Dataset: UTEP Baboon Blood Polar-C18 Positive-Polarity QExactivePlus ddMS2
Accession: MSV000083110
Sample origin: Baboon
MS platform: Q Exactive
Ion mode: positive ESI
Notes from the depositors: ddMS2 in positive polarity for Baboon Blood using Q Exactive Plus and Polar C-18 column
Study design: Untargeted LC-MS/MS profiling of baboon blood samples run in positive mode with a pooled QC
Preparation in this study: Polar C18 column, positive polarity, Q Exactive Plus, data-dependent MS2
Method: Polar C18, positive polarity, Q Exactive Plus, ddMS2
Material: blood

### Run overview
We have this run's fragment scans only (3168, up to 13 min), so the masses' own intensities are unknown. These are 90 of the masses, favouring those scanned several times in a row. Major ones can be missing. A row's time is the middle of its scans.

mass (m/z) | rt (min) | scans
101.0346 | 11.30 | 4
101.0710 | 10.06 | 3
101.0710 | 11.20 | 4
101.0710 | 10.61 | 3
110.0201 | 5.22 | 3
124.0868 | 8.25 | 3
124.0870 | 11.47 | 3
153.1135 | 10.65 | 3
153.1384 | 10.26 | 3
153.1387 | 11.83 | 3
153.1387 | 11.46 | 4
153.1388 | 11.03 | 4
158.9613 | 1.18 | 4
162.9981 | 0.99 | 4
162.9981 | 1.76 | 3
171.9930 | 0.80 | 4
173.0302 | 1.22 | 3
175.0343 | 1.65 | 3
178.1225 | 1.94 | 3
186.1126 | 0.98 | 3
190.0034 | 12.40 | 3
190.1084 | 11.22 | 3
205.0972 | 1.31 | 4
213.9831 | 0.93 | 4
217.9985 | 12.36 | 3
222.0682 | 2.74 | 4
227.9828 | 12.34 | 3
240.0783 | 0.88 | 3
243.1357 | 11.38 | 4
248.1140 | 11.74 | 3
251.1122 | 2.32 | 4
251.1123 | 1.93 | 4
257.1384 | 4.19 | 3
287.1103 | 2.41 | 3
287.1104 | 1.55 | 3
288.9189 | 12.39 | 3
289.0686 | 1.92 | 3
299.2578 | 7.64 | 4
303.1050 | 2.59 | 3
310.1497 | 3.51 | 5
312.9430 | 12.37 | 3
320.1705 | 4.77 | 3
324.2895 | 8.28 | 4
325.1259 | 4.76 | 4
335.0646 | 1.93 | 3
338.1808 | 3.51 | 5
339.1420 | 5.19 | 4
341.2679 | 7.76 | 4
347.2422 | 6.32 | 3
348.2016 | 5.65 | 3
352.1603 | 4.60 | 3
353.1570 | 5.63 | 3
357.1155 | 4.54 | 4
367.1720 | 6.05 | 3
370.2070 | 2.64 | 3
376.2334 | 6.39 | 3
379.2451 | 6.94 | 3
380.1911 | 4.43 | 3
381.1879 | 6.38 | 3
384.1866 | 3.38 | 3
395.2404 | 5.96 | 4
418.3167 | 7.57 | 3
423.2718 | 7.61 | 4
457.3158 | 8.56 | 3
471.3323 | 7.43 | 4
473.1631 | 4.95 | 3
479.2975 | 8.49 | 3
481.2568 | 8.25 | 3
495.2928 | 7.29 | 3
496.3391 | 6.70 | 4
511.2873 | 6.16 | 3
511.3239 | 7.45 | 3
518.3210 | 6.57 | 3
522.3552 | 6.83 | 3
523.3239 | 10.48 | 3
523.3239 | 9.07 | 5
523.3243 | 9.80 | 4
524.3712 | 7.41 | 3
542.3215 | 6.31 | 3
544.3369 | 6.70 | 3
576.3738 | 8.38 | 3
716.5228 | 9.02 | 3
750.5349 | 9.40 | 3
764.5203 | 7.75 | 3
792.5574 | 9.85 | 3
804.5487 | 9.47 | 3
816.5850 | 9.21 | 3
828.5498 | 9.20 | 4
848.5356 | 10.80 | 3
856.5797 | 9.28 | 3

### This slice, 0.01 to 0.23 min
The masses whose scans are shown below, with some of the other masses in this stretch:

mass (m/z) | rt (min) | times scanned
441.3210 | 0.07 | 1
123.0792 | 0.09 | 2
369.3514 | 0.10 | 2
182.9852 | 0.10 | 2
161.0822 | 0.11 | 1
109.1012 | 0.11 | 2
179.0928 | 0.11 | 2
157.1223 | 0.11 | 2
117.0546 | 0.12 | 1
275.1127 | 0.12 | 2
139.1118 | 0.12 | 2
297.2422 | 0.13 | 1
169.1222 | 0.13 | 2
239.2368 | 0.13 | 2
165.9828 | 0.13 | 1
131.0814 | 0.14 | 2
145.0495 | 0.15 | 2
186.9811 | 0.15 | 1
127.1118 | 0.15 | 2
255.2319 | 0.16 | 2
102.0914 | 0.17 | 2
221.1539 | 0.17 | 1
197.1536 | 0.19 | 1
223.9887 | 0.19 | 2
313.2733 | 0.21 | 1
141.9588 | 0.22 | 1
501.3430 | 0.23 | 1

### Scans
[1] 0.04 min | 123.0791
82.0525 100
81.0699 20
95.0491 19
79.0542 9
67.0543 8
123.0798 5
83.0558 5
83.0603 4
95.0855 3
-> Neutral losses: C2H4 to 95.0491. Small ions: 95.0491 C6H7O+, 81.0699 C6H9+, 79.0542 C6H7+, 67.0543 C5H7+.

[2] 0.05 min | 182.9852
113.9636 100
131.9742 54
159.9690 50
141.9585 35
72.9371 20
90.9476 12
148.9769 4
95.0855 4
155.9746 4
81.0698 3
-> Likely inorganic or metal-containing ion.

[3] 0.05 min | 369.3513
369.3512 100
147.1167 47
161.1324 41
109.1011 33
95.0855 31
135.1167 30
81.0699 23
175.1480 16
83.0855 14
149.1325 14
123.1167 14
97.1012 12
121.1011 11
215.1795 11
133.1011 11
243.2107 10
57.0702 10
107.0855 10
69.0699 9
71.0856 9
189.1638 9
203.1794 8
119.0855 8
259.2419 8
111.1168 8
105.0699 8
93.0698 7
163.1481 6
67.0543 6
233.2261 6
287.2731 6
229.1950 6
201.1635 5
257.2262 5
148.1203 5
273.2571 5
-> Composition C27H45+; not identified further. Class: Steroids and steroid derivatives.
Peak formulas, by exact mass: 57.0702 = C4H9+ | 67.0543 = C5H7+ | 69.0699 = C5H9+ | 71.0856 = C5H11+ | 81.0699 = C6H9+ | 83.0855 = C6H11+ | 93.0698 = C7H9+ | 95.0855 = C7H11+ | 97.1012 = C7H13+ | 105.0699 = C8H9+ | 107.0855 = C8H11+ | 109.1011 = C8H13+ | 111.1168 = C8H15+ | 119.0855 = C9H11+ | 121.1011 = C9H13+ | 123.1167 = C9H15+ | 133.1011 = C10H13+ | 135.1167 = C10H15+ | 147.1167 = C11H15+ | 149.1325 = C11H17+ | 161.1324 = C12H17+ | 163.1481 = C12H19+ | 175.1480 = C13H19+ | 189.1638 = C14H21+ | 201.1635 = C15H21+ | 203.1794 = C15H23+ | 215.1795 = C16H23+ | 229.1950 = C17H25+ | 233.2261 = C17H29+ | 243.2107 = C18H27+ | 257.2262 = C19H29+ | 259.2419 = C19H31+ | 273.2571 = C20H33+ (C7H12 lost) | 287.2731 = C21H35+ (C6H10 lost) | 369.3512 = C27H45+ precursor

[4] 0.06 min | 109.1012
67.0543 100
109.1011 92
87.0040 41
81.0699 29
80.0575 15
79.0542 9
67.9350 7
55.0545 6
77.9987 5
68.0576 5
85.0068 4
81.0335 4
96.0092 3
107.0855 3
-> Composition C8H13+; not identified further.
Peak formulas, by exact mass: 55.0545 = C4H7+ (C4H6 lost) | 67.0543 = C5H7+ (C3H6 lost) | 79.0542 = C6H7+ (C2H6 lost) | 81.0699 = C6H9+ (C2H4 lost) | 109.1011 = C8H13+ precursor

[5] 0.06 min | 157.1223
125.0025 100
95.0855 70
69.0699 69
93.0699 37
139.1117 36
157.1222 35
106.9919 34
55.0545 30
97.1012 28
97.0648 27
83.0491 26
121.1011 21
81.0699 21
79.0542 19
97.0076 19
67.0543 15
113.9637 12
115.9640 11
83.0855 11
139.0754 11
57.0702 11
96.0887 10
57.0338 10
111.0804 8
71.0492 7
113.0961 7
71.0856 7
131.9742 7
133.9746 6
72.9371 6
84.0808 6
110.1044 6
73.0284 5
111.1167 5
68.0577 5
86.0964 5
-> Ion C9H17O2+, likely [M+H]+ of C9H16O2; structure open. Class: Lactones.
Peak formulas, by exact mass: 55.0545 = C4H7+ | 57.0338 = C3H5O+ | 57.0702 = C4H9+ | 67.0543 = C5H7+ (C4H10O2 lost) | 69.0699 = C5H9+ (C4H8O2 lost) | 71.0492 = C4H7O+ (C5H10O lost) | 71.0856 = C5H11+ (C4H6O2 lost) | 73.0284 = C3H5O2+ (C6H12 lost) | 79.0542 = C6H7+ | 81.0699 = C6H9+ (C3H8O2 lost) | 83.0491 = C5H7O+ (C4H10O lost) | 83.0855 = C6H11+ (C3H6O2 lost) | 93.0699 = C7H9+ | 95.0855 = C7H11+ (C2H6O2 lost) | 97.0648 = C6H9O+ (C3H8O lost) | 97.1012 = C7H13+ (C2H4O2 lost) | 111.0804 = C7H11O+ (C2H6O lost) | 111.1167 = C8H15+ (CH2O2 lost) | 113.0961 = C7H13O+ (C2H4O lost) | 121.1011 = C9H13+ (2 H2O lost) | 139.1117 = C9H15O+ (H2O lost) | 157.1222 = C9H17O2+ precursor
Candidates for C9H16O2 [M+H]+, with the chance of each: Delta-nonalactone, CCCCC1CCCC(=O)O1, p=0.28 | -Nonanolactone, CCCCCC1CCC(=O)O1, p=0.14 | 3-Methyl-4-octanolide, CCCCC1OC(=O)CC1C, p=0.05 | 4-Hydroxynonenal, CCCCCC(O)C=CC=O, p=0.03 | something else, p=0.50

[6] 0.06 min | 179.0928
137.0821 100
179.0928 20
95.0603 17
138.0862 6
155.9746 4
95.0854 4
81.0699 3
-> Ion C8H11N4O+, likely [M+H]+ of C8H10N4O; structure open.
Peak formulas, by exact mass: 95.0603 = C5H7N2+ (C3H4N2O lost) | 137.0821 = C6H9N4+ (C2H2O lost) | 179.0928 = C8H11N4O+ precursor

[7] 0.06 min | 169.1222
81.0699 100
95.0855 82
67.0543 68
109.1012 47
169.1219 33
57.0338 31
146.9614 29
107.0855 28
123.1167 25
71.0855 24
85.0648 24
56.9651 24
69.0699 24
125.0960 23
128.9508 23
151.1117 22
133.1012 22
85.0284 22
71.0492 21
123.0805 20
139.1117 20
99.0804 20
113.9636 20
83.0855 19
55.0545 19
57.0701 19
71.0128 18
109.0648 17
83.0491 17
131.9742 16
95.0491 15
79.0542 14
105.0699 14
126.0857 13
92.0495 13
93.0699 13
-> Composition C10H17O2+; not identified further.
Peak formulas, by exact mass: 55.0545 = C4H7+ | 57.0338 = C3H5O+ | 57.0701 = C4H9+ | 67.0543 = C5H7+ | 69.0699 = C5H9+ | 71.0128 = C3H3O2+ (C7H14 lost) | 71.0492 = C4H7O+ (C6H10O lost) | 71.0855 = C5H11+ (C5H6O2 lost) | 79.0542 = C6H7+ (C4H10O2 lost) | 81.0699 = C6H9+ (C4H8O2 lost) | 83.0491 = C5H7O+ (C5H10O lost) | 83.0855 = C6H11+ (C4H6O2 lost) | 85.0284 = C4H5O2+ (C6H12 lost) | 85.0648 = C5H9O+ (C5H8O lost) | 93.0699 = C7H9+ (C3H8O2 lost) | 95.0491 = C6H7O+ (C4H10O lost) | 95.0855 = C7H11+ (C3H6O2 lost) | 99.0804 = C6H11O+ (C4H6O lost) | 105.0699 = C8H9+ | 107.0855 = C8H11+ (C2H6O2 lost) | 109.0648 = C7H9O+ (C3H8O lost) | 109.1012 = C8H13+ (C2H4O2 lost) | 123.0805 = C8H11O+ (C2H6O lost) | 123.1167 = C9H15+ (CH2O2 lost) | 125.0960 = C8H13O+ (C2H4O lost) | 133.1012 = C10H13+ (2 H2O lost) | 139.1117 = C9H15O+ (CH2O lost) | 151.1117 = C10H15O+ (H2O lost) | 169.1219 = C10H17O2+ precursor

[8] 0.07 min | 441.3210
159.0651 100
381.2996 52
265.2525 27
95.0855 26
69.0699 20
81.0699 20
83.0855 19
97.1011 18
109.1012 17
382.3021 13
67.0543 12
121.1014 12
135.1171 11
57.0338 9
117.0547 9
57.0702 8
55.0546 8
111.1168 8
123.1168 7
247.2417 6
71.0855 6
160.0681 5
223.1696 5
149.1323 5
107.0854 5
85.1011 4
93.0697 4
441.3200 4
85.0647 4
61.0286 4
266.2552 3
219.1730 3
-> Ion C25H45O6+, likely [M+H]+ of C25H44O6; structure open. Class: Glycerolipids.
Peak formulas, by exact mass: 55.0546 = C4H7+ | 57.0338 = C3H5O+ | 57.0702 = C4H9+ | 67.0543 = C5H7+ | 69.0699 = C5H9+ | 71.0855 = C5H11+ | 81.0699 = C6H9+ | 83.0855 = C6H11+ | 85.1011 = C6H13+ | 93.0697 = C7H9+ | 95.0855 = C7H11+ | 97.1011 = C7H13+ | 107.0854 = C8H11+ | 109.1012 = C8H13+ | 111.1168 = C8H15+ | 117.0547 = C5H9O3+ | 121.1014 = C9H13+ | 123.1168 = C9H15+ | 135.1171 = C10H15+ | 149.1323 = C11H17+ | 159.0651 = C7H11O4+ | 223.1696 = C14H23O2+ | 247.2417 = C18H31+ | 265.2525 = C18H33O+ | 381.2996 = C23H41O4+ (C2H4O2 lost) | 441.3200 = C25H45O6+ precursor

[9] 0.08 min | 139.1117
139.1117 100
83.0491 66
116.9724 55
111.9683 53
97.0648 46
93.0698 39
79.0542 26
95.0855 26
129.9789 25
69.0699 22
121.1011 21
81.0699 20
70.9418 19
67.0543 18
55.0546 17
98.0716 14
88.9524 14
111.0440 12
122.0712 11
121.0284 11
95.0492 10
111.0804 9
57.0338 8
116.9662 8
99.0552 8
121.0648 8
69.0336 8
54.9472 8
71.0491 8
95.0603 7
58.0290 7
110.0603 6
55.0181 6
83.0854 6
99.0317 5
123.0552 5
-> Elutes with scan 5, and together they fit one molecule, C9H16O2, as [M+H]+ there and [M+H-H2O]+ here. So this ion is probably C9H15O+.
Peak formulas, by exact mass: 55.0181 = C3H3O+ (C6H12 lost) | 55.0546 = C4H7+ (C5H8O lost) | 57.0338 = C3H5O+ (C6H10 lost) | 67.0543 = C5H7+ (C4H8O lost) | 69.0336 = C4H5O+ (C5H10 lost) | 69.0699 = C5H9+ (C4H6O lost) | 71.0491 = C4H7O+ (C5H8 lost) | 79.0542 = C6H7+ (C3H8O lost) | 81.0699 = C6H9+ (C3H6O lost) | 83.0491 = C5H7O+ (C4H8 lost) | 83.0854 = C6H11+ (C3H4O lost) | 93.0698 = C7H9+ (C2H6O lost) | 95.0492 = C6H7O+ (C3H8 lost) | 95.0855 = C7H11+ (C2H4O lost) | 97.0648 = C6H9O+ (C3H6 lost) | 111.0804 = C7H11O+ (C2H4 lost) | 121.1011 = C9H13+ (H2O lost) | 139.1117 = C9H15O+ precursor
Candidates for C9H14O [M+H]+, with the chance of each: 2,4-Nonadienal, CCCCC=CC=CC=O, p=0.25 | something else, p=0.75

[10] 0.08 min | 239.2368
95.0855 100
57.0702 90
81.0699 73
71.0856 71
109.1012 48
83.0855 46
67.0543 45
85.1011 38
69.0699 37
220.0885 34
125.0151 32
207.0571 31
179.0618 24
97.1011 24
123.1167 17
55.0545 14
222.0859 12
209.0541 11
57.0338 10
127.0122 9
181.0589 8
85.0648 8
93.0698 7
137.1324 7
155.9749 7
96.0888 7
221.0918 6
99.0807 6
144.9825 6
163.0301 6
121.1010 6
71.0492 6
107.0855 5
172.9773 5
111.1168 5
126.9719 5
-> Composition C16H31O+; not identified further. Class: Fatty Acyls.
Peak formulas, by exact mass: 55.0545 = C4H7+ | 57.0338 = C3H5O+ | 57.0702 = C4H9+ | 67.0543 = C5H7+ | 69.0699 = C5H9+ | 71.0492 = C4H7O+ | 71.0856 = C5H11+ | 81.0699 = C6H9+ | 83.0855 = C6H11+ | 85.0648 = C5H9O+ | 85.1011 = C6H13+ | 93.0698 = C7H9+ | 95.0855 = C7H11+ | 97.1011 = C7H13+ | 99.0807 = C6H11O+ | 107.0855 = C8H11+ | 109.1012 = C8H13+ | 111.1168 = C8H15+ | 121.1010 = C9H13+ | 123.1167 = C9H15+ | 137.1324 = C10H17+

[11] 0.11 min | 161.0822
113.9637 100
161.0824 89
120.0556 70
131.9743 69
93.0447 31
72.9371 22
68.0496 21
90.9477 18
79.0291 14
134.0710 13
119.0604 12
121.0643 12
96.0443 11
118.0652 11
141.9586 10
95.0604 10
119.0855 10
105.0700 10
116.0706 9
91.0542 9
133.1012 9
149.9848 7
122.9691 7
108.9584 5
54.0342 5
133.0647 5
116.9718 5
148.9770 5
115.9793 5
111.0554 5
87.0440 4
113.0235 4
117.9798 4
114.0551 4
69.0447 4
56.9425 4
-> Ion formula probably C8H9N4+.

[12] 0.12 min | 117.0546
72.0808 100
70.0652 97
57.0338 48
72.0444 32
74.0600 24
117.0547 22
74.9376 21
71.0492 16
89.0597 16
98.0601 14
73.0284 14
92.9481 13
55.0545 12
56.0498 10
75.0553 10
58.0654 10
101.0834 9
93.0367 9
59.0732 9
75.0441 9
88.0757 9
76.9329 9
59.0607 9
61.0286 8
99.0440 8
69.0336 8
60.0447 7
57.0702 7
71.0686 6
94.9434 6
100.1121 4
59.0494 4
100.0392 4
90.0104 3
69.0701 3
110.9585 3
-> Neutral losses: CO to 89.0597, CH2O2 to 71.0492, C2H4O2 to 57.0338. Small ions: 99.0440 C5H7O2+, 89.0597 C4H9O2+, 75.0553 C2H7N2O+, 75.0441 C3H7O2+, 73.0284 C3H5O2+, 72.0444 C3H6NO+, 71.0492 C4H7O+, 69.0336 C4H5O+, 61.0286 C2H5O2+, 60.0447 C2H6NO+, 59.0607 C2H7N2+, 57.0702 C4H9+, 57.0338 C3H5O+, 56.0498 C3H6N+, 55.0545 C4H7+. Possible markers: 89.0597 (polyethylene glycol unit).

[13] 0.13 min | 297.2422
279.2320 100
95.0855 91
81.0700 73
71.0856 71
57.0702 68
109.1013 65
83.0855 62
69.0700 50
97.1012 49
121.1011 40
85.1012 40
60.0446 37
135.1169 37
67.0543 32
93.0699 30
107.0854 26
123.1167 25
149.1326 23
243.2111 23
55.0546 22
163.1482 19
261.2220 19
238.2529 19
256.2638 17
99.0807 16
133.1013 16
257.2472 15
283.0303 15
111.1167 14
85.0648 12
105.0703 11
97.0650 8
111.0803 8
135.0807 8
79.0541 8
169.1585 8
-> Composition C18H33O3+; not identified further.
Peak formulas, by exact mass: 55.0546 = C4H7+ | 57.0702 = C4H9+ | 67.0543 = C5H7+ | 69.0700 = C5H9+ | 71.0856 = C5H11+ | 79.0541 = C6H7+ | 81.0700 = C6H9+ | 83.0855 = C6H11+ | 85.0648 = C5H9O+ | 85.1012 = C6H13+ | 93.0699 = C7H9+ | 95.0855 = C7H11+ | 97.0650 = C6H9O+ | 97.1012 = C7H13+ | 99.0807 = C6H11O+ | 105.0703 = C8H9+ | 107.0854 = C8H11+ | 109.1013 = C8H13+ | 111.0803 = C7H11O+ | 111.1167 = C8H15+ | 121.1011 = C9H13+ | 123.1167 = C9H15+ | 133.1013 = C10H13+ | 135.0807 = C9H11O+ | 135.1169 = C10H15+ | 149.1326 = C11H17+ | 163.1482 = C12H19+ | 169.1585 = C11H21O+ | 243.2111 = C18H27+ (3 H2O lost) | 261.2220 = C18H29O+ (2 H2O lost) | 279.2320 = C18H31O2+ (H2O lost)

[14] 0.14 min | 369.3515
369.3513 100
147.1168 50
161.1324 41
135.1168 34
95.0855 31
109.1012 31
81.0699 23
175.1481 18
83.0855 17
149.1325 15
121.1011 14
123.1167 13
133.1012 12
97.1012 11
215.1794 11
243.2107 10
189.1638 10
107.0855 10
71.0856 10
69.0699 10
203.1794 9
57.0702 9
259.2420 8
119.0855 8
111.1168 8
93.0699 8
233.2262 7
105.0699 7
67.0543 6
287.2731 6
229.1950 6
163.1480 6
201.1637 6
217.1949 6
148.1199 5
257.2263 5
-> Composition C27H45+; not identified further. Class: Steroids and steroid derivatives.
Peak formulas, by exact mass: 57.0702 = C4H9+ | 67.0543 = C5H7+ | 69.0699 = C5H9+ | 71.0856 = C5H11+ | 81.0699 = C6H9+ | 83.0855 = C6H11+ | 93.0699 = C7H9+ | 95.0855 = C7H11+ | 97.1012 = C7H13+ | 105.0699 = C8H9+ | 107.0855 = C8H11+ | 109.1012 = C8H13+ | 111.1168 = C8H15+ | 119.0855 = C9H11+ | 121.1011 = C9H13+ | 123.1167 = C9H15+ | 133.1012 = C10H13+ | 135.1168 = C10H15+ | 147.1168 = C11H15+ | 149.1325 = C11H17+ | 161.1324 = C12H17+ | 163.1480 = C12H19+ | 175.1481 = C13H19+ | 189.1638 = C14H21+ | 201.1637 = C15H21+ | 203.1794 = C15H23+ | 215.1794 = C16H23+ | 217.1949 = C16H25+ | 229.1950 = C17H25+ | 233.2262 = C17H29+ | 243.2107 = C18H27+ | 257.2263 = C19H29+ | 259.2420 = C19H31+ | 287.2731 = C21H35+ (C6H10 lost) | 369.3513 = C27H45+ precursor

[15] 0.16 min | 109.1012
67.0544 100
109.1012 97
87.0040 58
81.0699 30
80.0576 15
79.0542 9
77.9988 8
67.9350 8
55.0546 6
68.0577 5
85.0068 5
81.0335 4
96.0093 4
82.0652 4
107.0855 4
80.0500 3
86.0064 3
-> Composition C8H13+; not identified further.
Peak formulas, by exact mass: 55.0546 = C4H7+ (C4H6 lost) | 67.0544 = C5H7+ (C3H6 lost) | 79.0542 = C6H7+ (C2H6 lost) | 81.0699 = C6H9+ (C2H4 lost) | 109.1012 = C8H13+ precursor

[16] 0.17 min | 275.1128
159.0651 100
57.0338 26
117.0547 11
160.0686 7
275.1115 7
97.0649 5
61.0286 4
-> C12H19O7+ fits the precursor's mass; [M+H]+ of C12H18O7. Structure not assigned.
Peak formulas, by exact mass: 57.0338 = C3H5O+ | 97.0649 = C6H9O+ | 117.0547 = C5H9O3+ | 159.0651 = C7H11O4+ | 275.1115 = C12H19O7+ precursor

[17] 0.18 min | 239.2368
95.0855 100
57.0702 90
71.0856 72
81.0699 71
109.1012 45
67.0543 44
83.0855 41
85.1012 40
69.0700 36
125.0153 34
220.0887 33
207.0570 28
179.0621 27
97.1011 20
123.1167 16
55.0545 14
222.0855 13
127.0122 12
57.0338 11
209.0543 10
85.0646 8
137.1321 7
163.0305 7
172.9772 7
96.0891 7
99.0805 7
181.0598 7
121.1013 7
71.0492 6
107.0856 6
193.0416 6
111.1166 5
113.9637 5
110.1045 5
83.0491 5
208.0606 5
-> Composition C16H31O+; not identified further. Class: Fatty Acyls.
Peak formulas, by exact mass: 55.0545 = C4H7+ | 57.0338 = C3H5O+ | 57.0702 = C4H9+ | 67.0543 = C5H7+ | 69.0700 = C5H9+ | 71.0492 = C4H7O+ | 71.0856 = C5H11+ | 81.0699 = C6H9+ | 83.0491 = C5H7O+ | 83.0855 = C6H11+ | 85.0646 = C5H9O+ | 85.1012 = C6H13+ | 95.0855 = C7H11+ | 97.1011 = C7H13+ | 99.0805 = C6H11O+ | 107.0856 = C8H11+ | 109.1012 = C8H13+ | 111.1166 = C8H15+ | 121.1013 = C9H13+ | 123.1167 = C9H15+ | 137.1321 = C10H17+

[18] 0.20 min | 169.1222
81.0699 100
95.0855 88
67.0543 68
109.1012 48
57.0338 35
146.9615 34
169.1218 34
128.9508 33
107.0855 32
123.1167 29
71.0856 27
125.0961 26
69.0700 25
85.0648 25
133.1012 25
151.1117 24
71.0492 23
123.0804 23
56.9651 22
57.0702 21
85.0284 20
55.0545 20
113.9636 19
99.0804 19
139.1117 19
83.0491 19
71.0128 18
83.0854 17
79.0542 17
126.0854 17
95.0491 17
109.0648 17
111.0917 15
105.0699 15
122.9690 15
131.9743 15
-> Composition C10H17O2+; not identified further.
Peak formulas, by exact mass: 55.0545 = C4H7+ | 57.0338 = C3H5O+ | 57.0702 = C4H9+ | 67.0543 = C5H7+ | 69.0700 = C5H9+ | 71.0128 = C3H3O2+ (C7H14 lost) | 71.0492 = C4H7O+ (C6H10O lost) | 71.0856 = C5H11+ (C5H6O2 lost) | 79.0542 = C6H7+ (C4H10O2 lost) | 81.0699 = C6H9+ (C4H8O2 lost) | 83.0491 = C5H7O+ (C5H10O lost) | 83.0854 = C6H11+ (C4H6O2 lost) | 85.0284 = C4H5O2+ (C6H12 lost) | 85.0648 = C5H9O+ (C5H8O lost) | 95.0491 = C6H7O+ (C4H10O lost) | 95.0855 = C7H11+ (C3H6O2 lost) | 99.0804 = C6H11O+ (C4H6O lost) | 105.0699 = C8H9+ | 107.0855 = C8H11+ (C2H6O2 lost) | 109.0648 = C7H9O+ (C3H8O lost) | 109.1012 = C8H13+ (C2H4O2 lost) | 123.0804 = C8H11O+ (C2H6O lost) | 123.1167 = C9H15+ (CH2O2 lost) | 125.0961 = C8H13O+ (C2H4O lost) | 133.1012 = C10H13+ (2 H2O lost) | 139.1117 = C9H15O+ (CH2O lost) | 151.1117 = C10H15O+ (H2O lost) | 169.1218 = C10H17O2+ precursor

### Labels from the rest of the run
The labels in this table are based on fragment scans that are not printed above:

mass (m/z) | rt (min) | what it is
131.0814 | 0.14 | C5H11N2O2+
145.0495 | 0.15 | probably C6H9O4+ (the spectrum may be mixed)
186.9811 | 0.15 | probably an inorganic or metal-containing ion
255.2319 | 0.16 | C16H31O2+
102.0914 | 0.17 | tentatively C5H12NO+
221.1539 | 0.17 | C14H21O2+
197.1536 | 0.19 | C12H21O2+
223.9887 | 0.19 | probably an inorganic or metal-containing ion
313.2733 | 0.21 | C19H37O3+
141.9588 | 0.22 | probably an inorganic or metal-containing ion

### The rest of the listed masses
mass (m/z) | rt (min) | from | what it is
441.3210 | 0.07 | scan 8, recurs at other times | probably C25H44O6 [M+H]+ (perhaps background, or a peak's tail)
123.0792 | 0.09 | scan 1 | unknown
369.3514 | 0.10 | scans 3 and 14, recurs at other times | C27H45+ (perhaps background, or a peak's tail)
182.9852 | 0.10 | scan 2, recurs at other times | probably an inorganic or metal-containing ion (perhaps background, or a peak's tail)
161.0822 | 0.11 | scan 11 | tentatively C8H9N4+
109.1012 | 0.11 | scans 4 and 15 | C8H13+
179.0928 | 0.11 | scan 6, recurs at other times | probably C8H10N4O [M+H]+ (perhaps background, or a peak's tail)
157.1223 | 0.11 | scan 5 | probably C9H16O2 [M+H]+
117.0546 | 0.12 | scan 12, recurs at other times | unknown (perhaps background, or a peak's tail)
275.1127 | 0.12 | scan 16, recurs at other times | probably C12H18O7 [M+H]+ (perhaps background, or a peak's tail)
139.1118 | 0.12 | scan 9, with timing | probably [M+H-H2O]+ of the molecule that gives 157.1223 (C9H16O2)
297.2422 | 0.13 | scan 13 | C18H33O3+
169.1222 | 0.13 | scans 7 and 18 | C10H17O2+
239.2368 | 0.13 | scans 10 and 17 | C16H31O+
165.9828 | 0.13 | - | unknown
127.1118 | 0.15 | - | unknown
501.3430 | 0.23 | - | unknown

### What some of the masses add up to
- At 0.11 min, 2 masses probably come from one molecule, C9H16O2: 157.1223 [M+H]+ and 139.1118 [M+H-H2O]+.